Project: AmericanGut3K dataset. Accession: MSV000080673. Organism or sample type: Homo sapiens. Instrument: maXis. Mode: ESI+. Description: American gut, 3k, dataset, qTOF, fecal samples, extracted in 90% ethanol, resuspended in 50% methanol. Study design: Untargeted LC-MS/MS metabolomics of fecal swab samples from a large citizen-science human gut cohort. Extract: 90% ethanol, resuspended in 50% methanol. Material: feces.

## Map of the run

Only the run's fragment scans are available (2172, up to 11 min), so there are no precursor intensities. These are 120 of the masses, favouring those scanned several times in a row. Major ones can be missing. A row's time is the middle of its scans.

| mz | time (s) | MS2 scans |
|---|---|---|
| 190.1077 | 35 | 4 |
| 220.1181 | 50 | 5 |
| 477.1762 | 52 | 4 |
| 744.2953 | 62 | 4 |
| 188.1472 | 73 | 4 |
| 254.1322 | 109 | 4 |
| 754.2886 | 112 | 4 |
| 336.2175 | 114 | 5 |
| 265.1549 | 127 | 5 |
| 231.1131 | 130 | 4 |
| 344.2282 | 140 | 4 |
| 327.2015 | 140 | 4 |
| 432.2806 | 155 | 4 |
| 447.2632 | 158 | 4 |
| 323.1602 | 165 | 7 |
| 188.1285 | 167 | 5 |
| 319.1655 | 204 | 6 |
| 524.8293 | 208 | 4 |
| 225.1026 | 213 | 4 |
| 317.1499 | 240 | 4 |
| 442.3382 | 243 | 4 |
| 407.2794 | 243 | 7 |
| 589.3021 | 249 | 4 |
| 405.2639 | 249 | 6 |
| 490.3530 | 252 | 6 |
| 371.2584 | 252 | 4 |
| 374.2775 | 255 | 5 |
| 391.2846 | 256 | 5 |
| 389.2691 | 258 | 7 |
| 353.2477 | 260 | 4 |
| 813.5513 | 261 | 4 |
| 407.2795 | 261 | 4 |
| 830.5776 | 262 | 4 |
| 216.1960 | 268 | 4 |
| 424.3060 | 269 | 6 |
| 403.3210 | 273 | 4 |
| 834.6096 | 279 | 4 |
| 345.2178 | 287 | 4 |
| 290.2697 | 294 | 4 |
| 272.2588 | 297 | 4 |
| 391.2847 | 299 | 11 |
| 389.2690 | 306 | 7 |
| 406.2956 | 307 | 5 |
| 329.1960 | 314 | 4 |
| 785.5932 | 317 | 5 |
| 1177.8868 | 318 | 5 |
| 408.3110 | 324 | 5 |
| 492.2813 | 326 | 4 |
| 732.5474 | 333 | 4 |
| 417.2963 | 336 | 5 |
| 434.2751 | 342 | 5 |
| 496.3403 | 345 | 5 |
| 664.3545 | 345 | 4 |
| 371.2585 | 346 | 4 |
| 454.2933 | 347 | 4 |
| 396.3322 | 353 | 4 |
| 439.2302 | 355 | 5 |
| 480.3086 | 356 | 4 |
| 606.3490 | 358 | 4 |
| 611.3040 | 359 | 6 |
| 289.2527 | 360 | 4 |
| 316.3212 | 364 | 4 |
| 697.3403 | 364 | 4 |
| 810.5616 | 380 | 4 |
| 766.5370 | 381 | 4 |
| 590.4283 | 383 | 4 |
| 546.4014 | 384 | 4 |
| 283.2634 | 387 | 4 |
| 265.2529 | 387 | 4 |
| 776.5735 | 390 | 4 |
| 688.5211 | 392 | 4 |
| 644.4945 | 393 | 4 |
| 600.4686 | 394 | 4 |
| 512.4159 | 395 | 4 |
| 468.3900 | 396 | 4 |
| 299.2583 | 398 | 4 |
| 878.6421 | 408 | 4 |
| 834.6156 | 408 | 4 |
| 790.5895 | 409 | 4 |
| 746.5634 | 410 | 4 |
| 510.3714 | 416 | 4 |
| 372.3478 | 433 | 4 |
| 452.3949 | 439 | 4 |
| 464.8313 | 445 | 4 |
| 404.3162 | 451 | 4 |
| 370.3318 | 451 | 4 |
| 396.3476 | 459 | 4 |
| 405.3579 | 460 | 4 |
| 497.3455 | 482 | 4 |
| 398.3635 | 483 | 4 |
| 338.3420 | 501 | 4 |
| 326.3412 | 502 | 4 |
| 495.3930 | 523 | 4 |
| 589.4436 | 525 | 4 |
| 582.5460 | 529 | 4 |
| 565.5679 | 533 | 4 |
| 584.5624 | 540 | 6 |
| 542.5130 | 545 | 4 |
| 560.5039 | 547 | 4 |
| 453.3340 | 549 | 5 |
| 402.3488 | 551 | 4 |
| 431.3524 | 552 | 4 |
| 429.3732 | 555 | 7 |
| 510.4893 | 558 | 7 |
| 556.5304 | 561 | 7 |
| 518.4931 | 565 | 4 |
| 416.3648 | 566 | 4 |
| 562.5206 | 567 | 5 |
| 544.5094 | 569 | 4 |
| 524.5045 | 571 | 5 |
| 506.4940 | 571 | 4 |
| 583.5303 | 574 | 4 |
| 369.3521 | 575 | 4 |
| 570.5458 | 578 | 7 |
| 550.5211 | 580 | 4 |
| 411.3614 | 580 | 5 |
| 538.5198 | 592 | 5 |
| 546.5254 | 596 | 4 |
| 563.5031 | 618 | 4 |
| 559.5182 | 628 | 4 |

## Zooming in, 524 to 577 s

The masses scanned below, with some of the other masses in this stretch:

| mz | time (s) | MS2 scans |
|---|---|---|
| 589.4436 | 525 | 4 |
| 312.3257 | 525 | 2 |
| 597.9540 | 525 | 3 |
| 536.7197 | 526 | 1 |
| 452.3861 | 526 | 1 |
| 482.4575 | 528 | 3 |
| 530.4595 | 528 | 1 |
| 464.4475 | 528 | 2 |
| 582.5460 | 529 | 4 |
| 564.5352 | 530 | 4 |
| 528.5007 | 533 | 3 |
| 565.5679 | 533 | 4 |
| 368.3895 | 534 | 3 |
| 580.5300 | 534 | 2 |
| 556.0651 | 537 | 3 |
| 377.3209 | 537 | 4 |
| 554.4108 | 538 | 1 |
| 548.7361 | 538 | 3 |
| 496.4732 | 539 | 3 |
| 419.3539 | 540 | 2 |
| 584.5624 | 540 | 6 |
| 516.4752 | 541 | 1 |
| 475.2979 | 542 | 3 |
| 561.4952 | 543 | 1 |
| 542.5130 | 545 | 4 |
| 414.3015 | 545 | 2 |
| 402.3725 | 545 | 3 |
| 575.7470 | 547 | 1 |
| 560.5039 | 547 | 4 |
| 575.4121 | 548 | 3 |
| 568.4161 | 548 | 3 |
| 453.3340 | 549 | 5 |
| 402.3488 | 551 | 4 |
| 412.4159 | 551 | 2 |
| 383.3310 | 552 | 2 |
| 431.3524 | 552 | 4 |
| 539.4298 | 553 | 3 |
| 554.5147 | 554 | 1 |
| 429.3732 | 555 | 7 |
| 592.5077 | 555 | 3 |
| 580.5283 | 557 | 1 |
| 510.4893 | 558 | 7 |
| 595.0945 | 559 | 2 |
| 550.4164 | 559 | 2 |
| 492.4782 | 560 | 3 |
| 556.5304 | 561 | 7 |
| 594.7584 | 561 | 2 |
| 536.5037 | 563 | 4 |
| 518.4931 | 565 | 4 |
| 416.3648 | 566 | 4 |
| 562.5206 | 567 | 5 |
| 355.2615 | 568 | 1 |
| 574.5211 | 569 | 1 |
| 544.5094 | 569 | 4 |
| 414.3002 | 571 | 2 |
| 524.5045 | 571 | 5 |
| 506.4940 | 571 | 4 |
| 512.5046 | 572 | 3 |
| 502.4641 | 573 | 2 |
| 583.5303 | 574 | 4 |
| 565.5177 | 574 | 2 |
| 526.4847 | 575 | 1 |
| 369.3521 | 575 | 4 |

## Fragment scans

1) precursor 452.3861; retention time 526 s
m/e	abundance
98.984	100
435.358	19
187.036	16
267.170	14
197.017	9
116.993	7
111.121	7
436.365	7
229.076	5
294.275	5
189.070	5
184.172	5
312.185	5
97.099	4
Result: Ion formula C24H55NO4P+; adduct and structure open. Another ion of the same compound would help confirm this.
Annotated peaks:
98.984 H4O4P+

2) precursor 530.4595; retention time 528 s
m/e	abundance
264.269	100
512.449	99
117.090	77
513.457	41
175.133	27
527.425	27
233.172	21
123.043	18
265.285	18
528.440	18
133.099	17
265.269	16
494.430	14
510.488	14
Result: Mass differences fit H2O to 512.449.

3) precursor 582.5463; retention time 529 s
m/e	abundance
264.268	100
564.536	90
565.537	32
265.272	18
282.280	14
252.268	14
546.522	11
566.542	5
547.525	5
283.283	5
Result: C36H72NO4+; most likely C36H71NO4 as [M+H]+. No structure assigned. Class: Sphingolipids.
Annotated peaks:
252.268 C17H34N+
264.268 C18H34N+
282.280 C18H36NO+
564.536 C36H70NO3+ loss of H2O

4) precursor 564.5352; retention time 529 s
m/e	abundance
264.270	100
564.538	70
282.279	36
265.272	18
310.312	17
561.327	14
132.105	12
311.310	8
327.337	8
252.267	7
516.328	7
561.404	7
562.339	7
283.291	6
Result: Comes out with scan 3, and together they fit one molecule, C36H71NO4, as [M+H]+ there and [M+H-H2O]+ here. Without that clue: The fragments point to ceramide: Cer 18:1;O2/18:1, C36H69NO3, [M+H]+. Double-bond positions are not determined.
Annotated peaks:
282.279 C18H36NO+
564.538 C36H70NO3+ precursor

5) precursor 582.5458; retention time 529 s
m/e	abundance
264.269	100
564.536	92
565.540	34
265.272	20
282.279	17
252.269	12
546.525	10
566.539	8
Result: C36H72NO4+; most likely C36H71NO4 as [M+H]+. No structure assigned. Class: Sphingolipids.
Annotated peaks:
252.269 C17H34N+
264.269 C18H34N+
282.279 C18H36NO+
546.525 C36H68NO2+ loss of 2 H2O
564.536 C36H70NO3+ loss of H2O

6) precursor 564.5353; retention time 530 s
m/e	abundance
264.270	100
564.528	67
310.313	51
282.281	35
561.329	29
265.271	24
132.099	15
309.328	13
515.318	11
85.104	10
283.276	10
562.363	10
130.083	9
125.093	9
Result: Elutes with scan 3, and the two masses fit one molecule, C36H71NO4, as [M+H]+ there and [M+H-H2O]+ here. Going by this scan only: ceramide; Cer 18:1;O2/18:1; C36H69NO3; [M+H]+. Double-bond positions are not determined.
Annotated peaks:
264.270 C18H34N+

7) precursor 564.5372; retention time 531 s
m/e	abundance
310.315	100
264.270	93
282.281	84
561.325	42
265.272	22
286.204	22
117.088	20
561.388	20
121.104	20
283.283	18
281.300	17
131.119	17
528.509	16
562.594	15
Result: Elutes with scan 3, and the two masses fit one molecule, C36H71NO4, as [M+H]+ there and [M+H-H2O]+ here. From this scan alone: [M+H]+ of Cer 18:1;O2/18:1, C36H69NO3 (rule-based lipid annotation). Double-bond positions are not determined.
Annotated peaks:
264.270 C18H34N+

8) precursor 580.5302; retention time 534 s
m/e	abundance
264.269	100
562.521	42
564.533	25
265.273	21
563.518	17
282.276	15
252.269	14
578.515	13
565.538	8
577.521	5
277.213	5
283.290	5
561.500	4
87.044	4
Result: C36H70NO4+; most likely C36H69NO4 as [M+H]+. No structure assigned. Class: Sphingolipids.
Annotated peaks:
87.044 C4H7O2+
252.269 C17H34N+
264.269 C18H34N+
562.521 C36H68NO3+ loss of H2O

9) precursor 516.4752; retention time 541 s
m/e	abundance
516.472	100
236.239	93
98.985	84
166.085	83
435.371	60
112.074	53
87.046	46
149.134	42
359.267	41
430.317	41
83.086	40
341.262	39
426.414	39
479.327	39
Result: Best ion formula, uncertain: C34H62NO2+. This scan alone may not settle the call.

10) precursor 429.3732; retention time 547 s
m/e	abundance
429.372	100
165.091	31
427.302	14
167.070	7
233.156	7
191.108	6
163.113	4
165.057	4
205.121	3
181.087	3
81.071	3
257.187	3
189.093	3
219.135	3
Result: Ion formula C29H49O2+; adduct and structure open.
Annotated peaks:
81.071 C6H9+
163.113 C11H15O+
165.091 C10H13O2+
191.108 C12H15O2+
429.372 C29H49O2+ precursor

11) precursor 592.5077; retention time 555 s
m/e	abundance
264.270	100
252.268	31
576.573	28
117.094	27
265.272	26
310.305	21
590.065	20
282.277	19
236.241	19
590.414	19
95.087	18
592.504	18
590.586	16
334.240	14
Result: A weak lead: Cer 40:7;O2, C40H67NO3, [M+H-H2O]+. Much of the strong signal is not assigned to this ion.

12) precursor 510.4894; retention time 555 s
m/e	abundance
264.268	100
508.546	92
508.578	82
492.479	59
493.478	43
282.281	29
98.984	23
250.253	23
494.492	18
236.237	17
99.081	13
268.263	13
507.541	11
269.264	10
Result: ceramide; Cer 18:1;O2/14:0; C32H63NO3; [M+H]+. Double-bond positions are not determined.
Annotated peaks:
99.081 C6H11O+
236.237 C16H30N+
250.253 C17H32N+
264.268 C18H34N+
268.263 C17H34NO+
492.479 C32H62NO2+ loss of H2O

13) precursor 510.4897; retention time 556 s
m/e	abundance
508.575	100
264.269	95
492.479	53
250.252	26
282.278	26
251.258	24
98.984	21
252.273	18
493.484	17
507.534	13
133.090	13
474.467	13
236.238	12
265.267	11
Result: Cer 18:1;O2/14:0, C32H63NO3, [M+H]+; ceramide by its class-specific fragments.
Annotated peaks:
133.090 C9H11N+•
236.238 C16H30N+
264.269 C18H34N+
474.467 C32H60NO+ loss of 2 H2O
492.479 C32H62NO2+ loss of H2O

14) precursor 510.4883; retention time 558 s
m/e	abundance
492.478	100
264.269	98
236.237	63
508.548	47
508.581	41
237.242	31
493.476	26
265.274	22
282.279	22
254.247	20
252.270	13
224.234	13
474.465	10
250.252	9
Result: [M+H]+ of Cer 32:1;O2, C32H63NO3 (rule-based lipid annotation).
Annotated peaks:
236.237 C16H30N+
264.269 C18H34N+
282.279 C18H36NO+
474.465 C32H60NO+ loss of 2 H2O
492.478 C32H62NO2+ loss of H2O

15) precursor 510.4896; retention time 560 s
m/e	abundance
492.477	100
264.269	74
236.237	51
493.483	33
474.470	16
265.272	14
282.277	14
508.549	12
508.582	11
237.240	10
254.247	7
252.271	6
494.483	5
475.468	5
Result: Cer 32:1;O2, C32H63NO3, [M+H]+; ceramide by its class-specific fragments.
Annotated peaks:
236.237 C16H30N+
264.269 C18H34N+
492.477 C32H62NO2+ loss of H2O

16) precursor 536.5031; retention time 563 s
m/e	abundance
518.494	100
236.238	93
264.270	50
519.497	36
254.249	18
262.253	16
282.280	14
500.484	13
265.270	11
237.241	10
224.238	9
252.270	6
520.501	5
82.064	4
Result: Lipid: Cer 34:2;O2 (C34H65NO3, [M+H]+). Sum composition; the individual chains are not resolved.
Annotated peaks:
224.238 C15H30N+
236.238 C16H30N+
262.253 C18H32N+
264.270 C18H34N+
282.280 C18H36NO+
500.484 C34H62NO+ loss of 2 H2O
518.494 C34H64NO2+ loss of H2O

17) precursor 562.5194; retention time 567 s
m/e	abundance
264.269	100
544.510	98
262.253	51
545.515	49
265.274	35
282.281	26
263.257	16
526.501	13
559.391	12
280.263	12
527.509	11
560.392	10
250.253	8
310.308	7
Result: Level 3: Cer 36:3;O2 | C36H67NO3 | [M+H]+. Sum composition; the individual chains are not resolved.
Annotated peaks:
250.253 C17H32N+
262.253 C18H32N+
264.269 C18H34N+
280.263 C18H34NO+
544.510 C36H66NO2+ loss of H2O
545.515 C36H67NO2+•

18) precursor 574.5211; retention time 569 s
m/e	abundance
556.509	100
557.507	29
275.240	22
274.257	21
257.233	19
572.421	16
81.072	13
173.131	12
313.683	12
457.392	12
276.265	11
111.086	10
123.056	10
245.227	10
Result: Formula candidates: C37H68NO3+ 0.41. Mass differences fit H2O to 556.509.

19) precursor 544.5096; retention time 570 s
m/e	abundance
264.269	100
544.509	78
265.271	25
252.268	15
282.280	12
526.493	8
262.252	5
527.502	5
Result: Comes out with scan 17, and the two masses fit one molecule, C36H67NO3, as [M+H]+ there and [M+H-H2O]+ here. The ion is then C36H66NO2+.
Annotated peaks:
252.268 C17H34N+
262.252 C18H32N+
264.269 C18H34N+
544.509 C36H66NO2+ precursor

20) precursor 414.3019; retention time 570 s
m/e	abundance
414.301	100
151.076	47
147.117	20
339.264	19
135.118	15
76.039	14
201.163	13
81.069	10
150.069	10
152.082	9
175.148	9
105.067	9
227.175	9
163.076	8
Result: Ion formula C26H40NO3+; adduct and structure open. This scan alone may not settle the call.

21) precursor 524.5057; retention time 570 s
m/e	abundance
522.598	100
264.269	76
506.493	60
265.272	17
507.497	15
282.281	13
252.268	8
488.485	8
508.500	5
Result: Ion formula C33H66NO3+; adduct and structure open.

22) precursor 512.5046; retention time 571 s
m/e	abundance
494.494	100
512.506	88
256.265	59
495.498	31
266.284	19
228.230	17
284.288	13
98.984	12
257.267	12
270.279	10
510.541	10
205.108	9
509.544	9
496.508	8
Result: Ion formula C32H66NO3+; adduct and structure open. This scan alone may not settle the call.

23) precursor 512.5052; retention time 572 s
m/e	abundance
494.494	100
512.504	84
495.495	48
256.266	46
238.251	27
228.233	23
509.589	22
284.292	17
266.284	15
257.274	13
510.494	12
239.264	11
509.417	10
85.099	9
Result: Ion formula C32H66NO3+; adduct and structure open.

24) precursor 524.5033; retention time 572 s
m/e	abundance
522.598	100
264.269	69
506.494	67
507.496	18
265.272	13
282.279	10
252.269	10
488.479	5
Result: ceramide; Cer 18:1;O2/15:0; C33H65NO3; [M+H]+.
Annotated peaks:
252.269 C17H34N+
264.269 C18H34N+
282.279 C18H36NO+
506.494 C33H64NO2+ loss of H2O

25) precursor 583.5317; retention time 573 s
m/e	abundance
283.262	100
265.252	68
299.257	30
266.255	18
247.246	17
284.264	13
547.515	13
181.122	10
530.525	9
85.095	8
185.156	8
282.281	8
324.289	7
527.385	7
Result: Ion formula C36H71O5+; adduct and structure open. This scan alone may not settle the call.
Chance of each structure for C36H70O5 [M+H]+:
12-(12-hydroxyoctadecanoyloxy)octadecanoic acid, CCCCCCC(O)CCCCCCCCCCC(=O)OC(CCCCCC)CCCCCCCCCCC(=O)O, p=0.08
12-(7-hydroxyoctadecanoyloxy)octadecanoic acid, CCCCCCCCCCCC(O)CCCCCC(=O)OC(CCCCCC)CCCCCCCCCCC(=O)O, p=0.05
2-(2-hexadecanoyloxyethoxy)ethyl hexadecanoate, CCCCCCCCCCCCCCCC(=O)OCCOCCOC(=O)CCCCCCCCCCCCCCC, p=0.04
not listed, p=0.83
Annotated peaks:
181.122 C11H17O2+
265.252 C18H33O+
283.262 C18H35O2+
299.257 C18H35O3+

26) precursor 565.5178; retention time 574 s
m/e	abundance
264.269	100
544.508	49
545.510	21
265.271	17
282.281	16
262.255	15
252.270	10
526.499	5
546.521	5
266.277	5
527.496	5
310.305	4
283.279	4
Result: Ion formula C36H69O4+; adduct and structure open. This scan alone may not settle the call. Much of the strong signal is not assigned to this ion.

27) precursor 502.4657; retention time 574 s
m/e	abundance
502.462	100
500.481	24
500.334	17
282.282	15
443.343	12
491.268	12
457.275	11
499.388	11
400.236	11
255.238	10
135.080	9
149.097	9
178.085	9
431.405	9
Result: By mass alone: 149.097 C10H13O+, 135.080 C9H11O+.

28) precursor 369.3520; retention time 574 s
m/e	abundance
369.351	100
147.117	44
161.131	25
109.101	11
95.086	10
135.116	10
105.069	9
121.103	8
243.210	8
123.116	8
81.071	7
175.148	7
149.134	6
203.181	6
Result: Ion formula C27H45+; adduct and structure open. Class: Steroids and steroid derivatives.
Chance of each structure:
Cholestan-3-One, CC(C)CCCC(C)C1CCC2C3CCC4CC(=O)CCC4(C)C3CCC12C as [M+H-H2O]+, p=0.14
5-beta-cholestan-3-beta,6-beta-diol, CC(C)CCCC(C)C1CCC2C3CC(O)C4CC(O)CCC4(C)C3CCC12C as [M+H-2H2O]+, p=0.05
CC(C)CCCC(C)C1CCC2C3CCC4CC(O)CC(O)C4(C)C3CCC12C as [M+H-2H2O]+, p=0.05
5alpha-Hydroxycholesterol, CC(C)CCCC(C)C1CCC2C3CCC4(O)CC(O)CCC4(C)C3CCC12C as [M+H-2H2O]+, p=0.03
5beta-cholestane-3alpha,7alpha-diol, CC(C)CCCC(C)C1CCC2C3C(O)CC4CC(O)CCC4(C)C3CCC12C as [M+H-2H2O]+, p=0.03
not listed, p=0.70
Annotated peaks:
81.071 C6H9+
95.086 C7H11+
105.069 C8H9+
109.101 C8H13+
123.116 C9H15+
135.116 C10H15+
147.117 C11H15+
175.148 C13H19+
243.210 C18H27+
369.351 C27H45+ precursor

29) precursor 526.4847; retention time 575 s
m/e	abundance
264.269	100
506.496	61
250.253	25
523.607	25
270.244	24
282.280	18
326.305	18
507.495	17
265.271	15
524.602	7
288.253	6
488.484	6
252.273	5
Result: Ion formula C32H64NO4+; adduct and structure open.
Annotated peaks:
250.253 C17H32N+
264.269 C18H34N+
282.280 C18H36NO+
288.253 C16H34NO3+
326.305 C20H40NO2+

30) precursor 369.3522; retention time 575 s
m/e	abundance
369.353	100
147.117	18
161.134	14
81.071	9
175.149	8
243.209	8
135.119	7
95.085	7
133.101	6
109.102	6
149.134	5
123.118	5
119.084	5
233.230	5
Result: C27H45+; most likely C27H48O2 as [M+H-2H2O]+. No structure assigned. Class: Steroids and steroid derivatives.
Chance of each structure for C27H48O2 [M+H-2H2O]+:
5-beta-cholestan-3-beta,6-beta-diol, CC(C)CCCC(C)C1CCC2C3CC(O)C4CC(O)CCC4(C)C3CCC12C, p=0.13
CC(C)CCCC(C)C1CCC2C3CCC4CC(O)CC(O)C4(C)C3CCC12C, p=0.06
5beta-cholestane-3alpha,7alpha-diol, CC(C)CCCC(C)C1CCC2C3C(O)CC4CC(O)CCC4(C)C3CCC12C, p=0.05
5alpha-Hydroxycholesterol, CC(C)CCCC(C)C1CCC2C3CCC4(O)CC(O)CCC4(C)C3CCC12C, p=0.05
not listed, p=0.71
Annotated peaks:
81.071 C6H9+
95.085 C7H11+
109.102 C8H13+
123.118 C9H15+
133.101 C10H13+
147.117 C11H15+
175.149 C13H19+
369.353 C27H45+ precursor

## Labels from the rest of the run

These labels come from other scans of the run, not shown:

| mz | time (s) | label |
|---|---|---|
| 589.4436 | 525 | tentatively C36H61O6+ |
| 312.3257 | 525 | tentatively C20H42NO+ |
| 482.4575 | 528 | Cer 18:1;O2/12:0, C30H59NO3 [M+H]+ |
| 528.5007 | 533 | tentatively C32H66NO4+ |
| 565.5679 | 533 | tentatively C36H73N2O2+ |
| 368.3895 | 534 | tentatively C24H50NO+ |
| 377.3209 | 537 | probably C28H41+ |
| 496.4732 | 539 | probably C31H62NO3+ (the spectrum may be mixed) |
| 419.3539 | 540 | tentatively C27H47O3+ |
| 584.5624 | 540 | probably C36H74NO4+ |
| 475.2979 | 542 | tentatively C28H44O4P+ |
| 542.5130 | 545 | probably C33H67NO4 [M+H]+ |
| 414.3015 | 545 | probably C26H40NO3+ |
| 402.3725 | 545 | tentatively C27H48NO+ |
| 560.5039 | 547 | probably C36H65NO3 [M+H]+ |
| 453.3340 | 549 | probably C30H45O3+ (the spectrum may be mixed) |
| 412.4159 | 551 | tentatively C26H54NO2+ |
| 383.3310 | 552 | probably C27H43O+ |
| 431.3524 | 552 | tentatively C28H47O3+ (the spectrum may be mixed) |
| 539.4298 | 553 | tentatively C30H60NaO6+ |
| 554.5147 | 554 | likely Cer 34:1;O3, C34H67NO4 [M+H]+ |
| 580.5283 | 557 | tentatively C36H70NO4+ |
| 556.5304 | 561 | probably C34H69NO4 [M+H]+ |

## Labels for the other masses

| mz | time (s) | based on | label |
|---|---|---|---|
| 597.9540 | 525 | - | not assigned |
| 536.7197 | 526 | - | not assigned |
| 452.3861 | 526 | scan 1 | probably C24H55NO4P+ |
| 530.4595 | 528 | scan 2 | not assigned |
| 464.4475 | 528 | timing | probably [M+H-H2O]+ of the molecule that gives 482.4575 (Cer 18:1;O2/12:0) |
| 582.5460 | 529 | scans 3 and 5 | probably C36H71NO4 [M+H]+ |
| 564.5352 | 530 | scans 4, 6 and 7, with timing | Cer 18:1;O2/18:1, C36H69NO3 [M+H]+, though it may just be [M+H-H2O]+ of the molecule that gives 582.5460 (C36H71NO4) |
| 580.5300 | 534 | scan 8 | probably C36H69NO4 [M+H]+ |
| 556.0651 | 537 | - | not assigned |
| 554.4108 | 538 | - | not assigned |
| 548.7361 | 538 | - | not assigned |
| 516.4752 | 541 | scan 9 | tentatively C34H62NO2+ |
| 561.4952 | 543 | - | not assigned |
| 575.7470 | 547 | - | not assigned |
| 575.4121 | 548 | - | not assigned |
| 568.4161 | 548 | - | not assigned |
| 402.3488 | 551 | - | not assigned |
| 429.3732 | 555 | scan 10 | C29H49O2+ |
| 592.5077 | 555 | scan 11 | tentatively Cer 40:7;O2, C40H67NO3 [M+H-H2O]+ (the spectrum may be mixed) |
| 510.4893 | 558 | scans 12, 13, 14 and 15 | Cer 18:1;O2/14:0, C32H63NO3 [M+H]+ |
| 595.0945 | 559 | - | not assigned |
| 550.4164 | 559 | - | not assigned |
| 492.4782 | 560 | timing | probably [M+H-H2O]+ of the molecule that gives 510.4893 (Cer 18:1;O2/14:0) |
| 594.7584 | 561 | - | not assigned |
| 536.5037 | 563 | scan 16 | Cer 34:2;O2, C34H65NO3 [M+H]+ |
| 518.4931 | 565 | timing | probably [M+H-H2O]+ of the molecule that gives 536.5037 (Cer 34:2;O2) |
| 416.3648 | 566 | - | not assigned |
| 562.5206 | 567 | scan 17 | Cer 36:3;O2, C36H67NO3 [M+H]+ |
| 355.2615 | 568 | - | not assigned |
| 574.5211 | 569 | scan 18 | not assigned |
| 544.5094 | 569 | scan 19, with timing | probably [M+H-H2O]+ of the molecule that gives 562.5206 (Cer 36:3;O2) |
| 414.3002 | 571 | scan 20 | probably C26H40NO3+ |
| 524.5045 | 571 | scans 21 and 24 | Cer 18:1;O2/15:0, C33H65NO3 [M+H]+ |
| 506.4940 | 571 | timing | probably [M+H-H2O]+ of the molecule that gives 524.5045 (Cer 18:1;O2/15:0) |
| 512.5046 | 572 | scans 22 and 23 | probably C32H66NO3+ |
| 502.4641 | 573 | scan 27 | not assigned |
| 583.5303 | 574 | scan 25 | probably C36H71O5+ |
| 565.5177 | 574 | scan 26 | probably C36H69O4+ (the spectrum may be mixed) |
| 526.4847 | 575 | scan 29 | C32H64NO4+ |
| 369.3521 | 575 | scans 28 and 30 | probably C27H48O2 [M+H-2H2O]+ |

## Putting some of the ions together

- At 528 s, 2 masses probably come from one molecule, Cer 18:1;O2/12:0 (C30H59NO3): 482.4575 [M+H]+ and 464.4475 [M+H-H2O]+.
- At 558 s, 2 masses probably come from one molecule, Cer 18:1;O2/14:0 (C32H63NO3): 510.4893 [M+H]+ and 492.4782 [M+H-H2O]+.
- At 563 s, 2 masses probably come from one molecule, Cer 34:2;O2 (C34H65NO3): 536.5037 [M+H]+ and 518.4931 [M+H-H2O]+.
- At 567 s, 2 masses probably come from one molecule, Cer 36:3;O2 (C36H67NO3): 562.5206 [M+H]+ and 544.5094 [M+H-H2O]+.
- At 571 s, 2 masses probably come from one molecule, Cer 18:1;O2/15:0 (C33H65NO3): 524.5045 [M+H]+ and 506.4940 [M+H-H2O]+.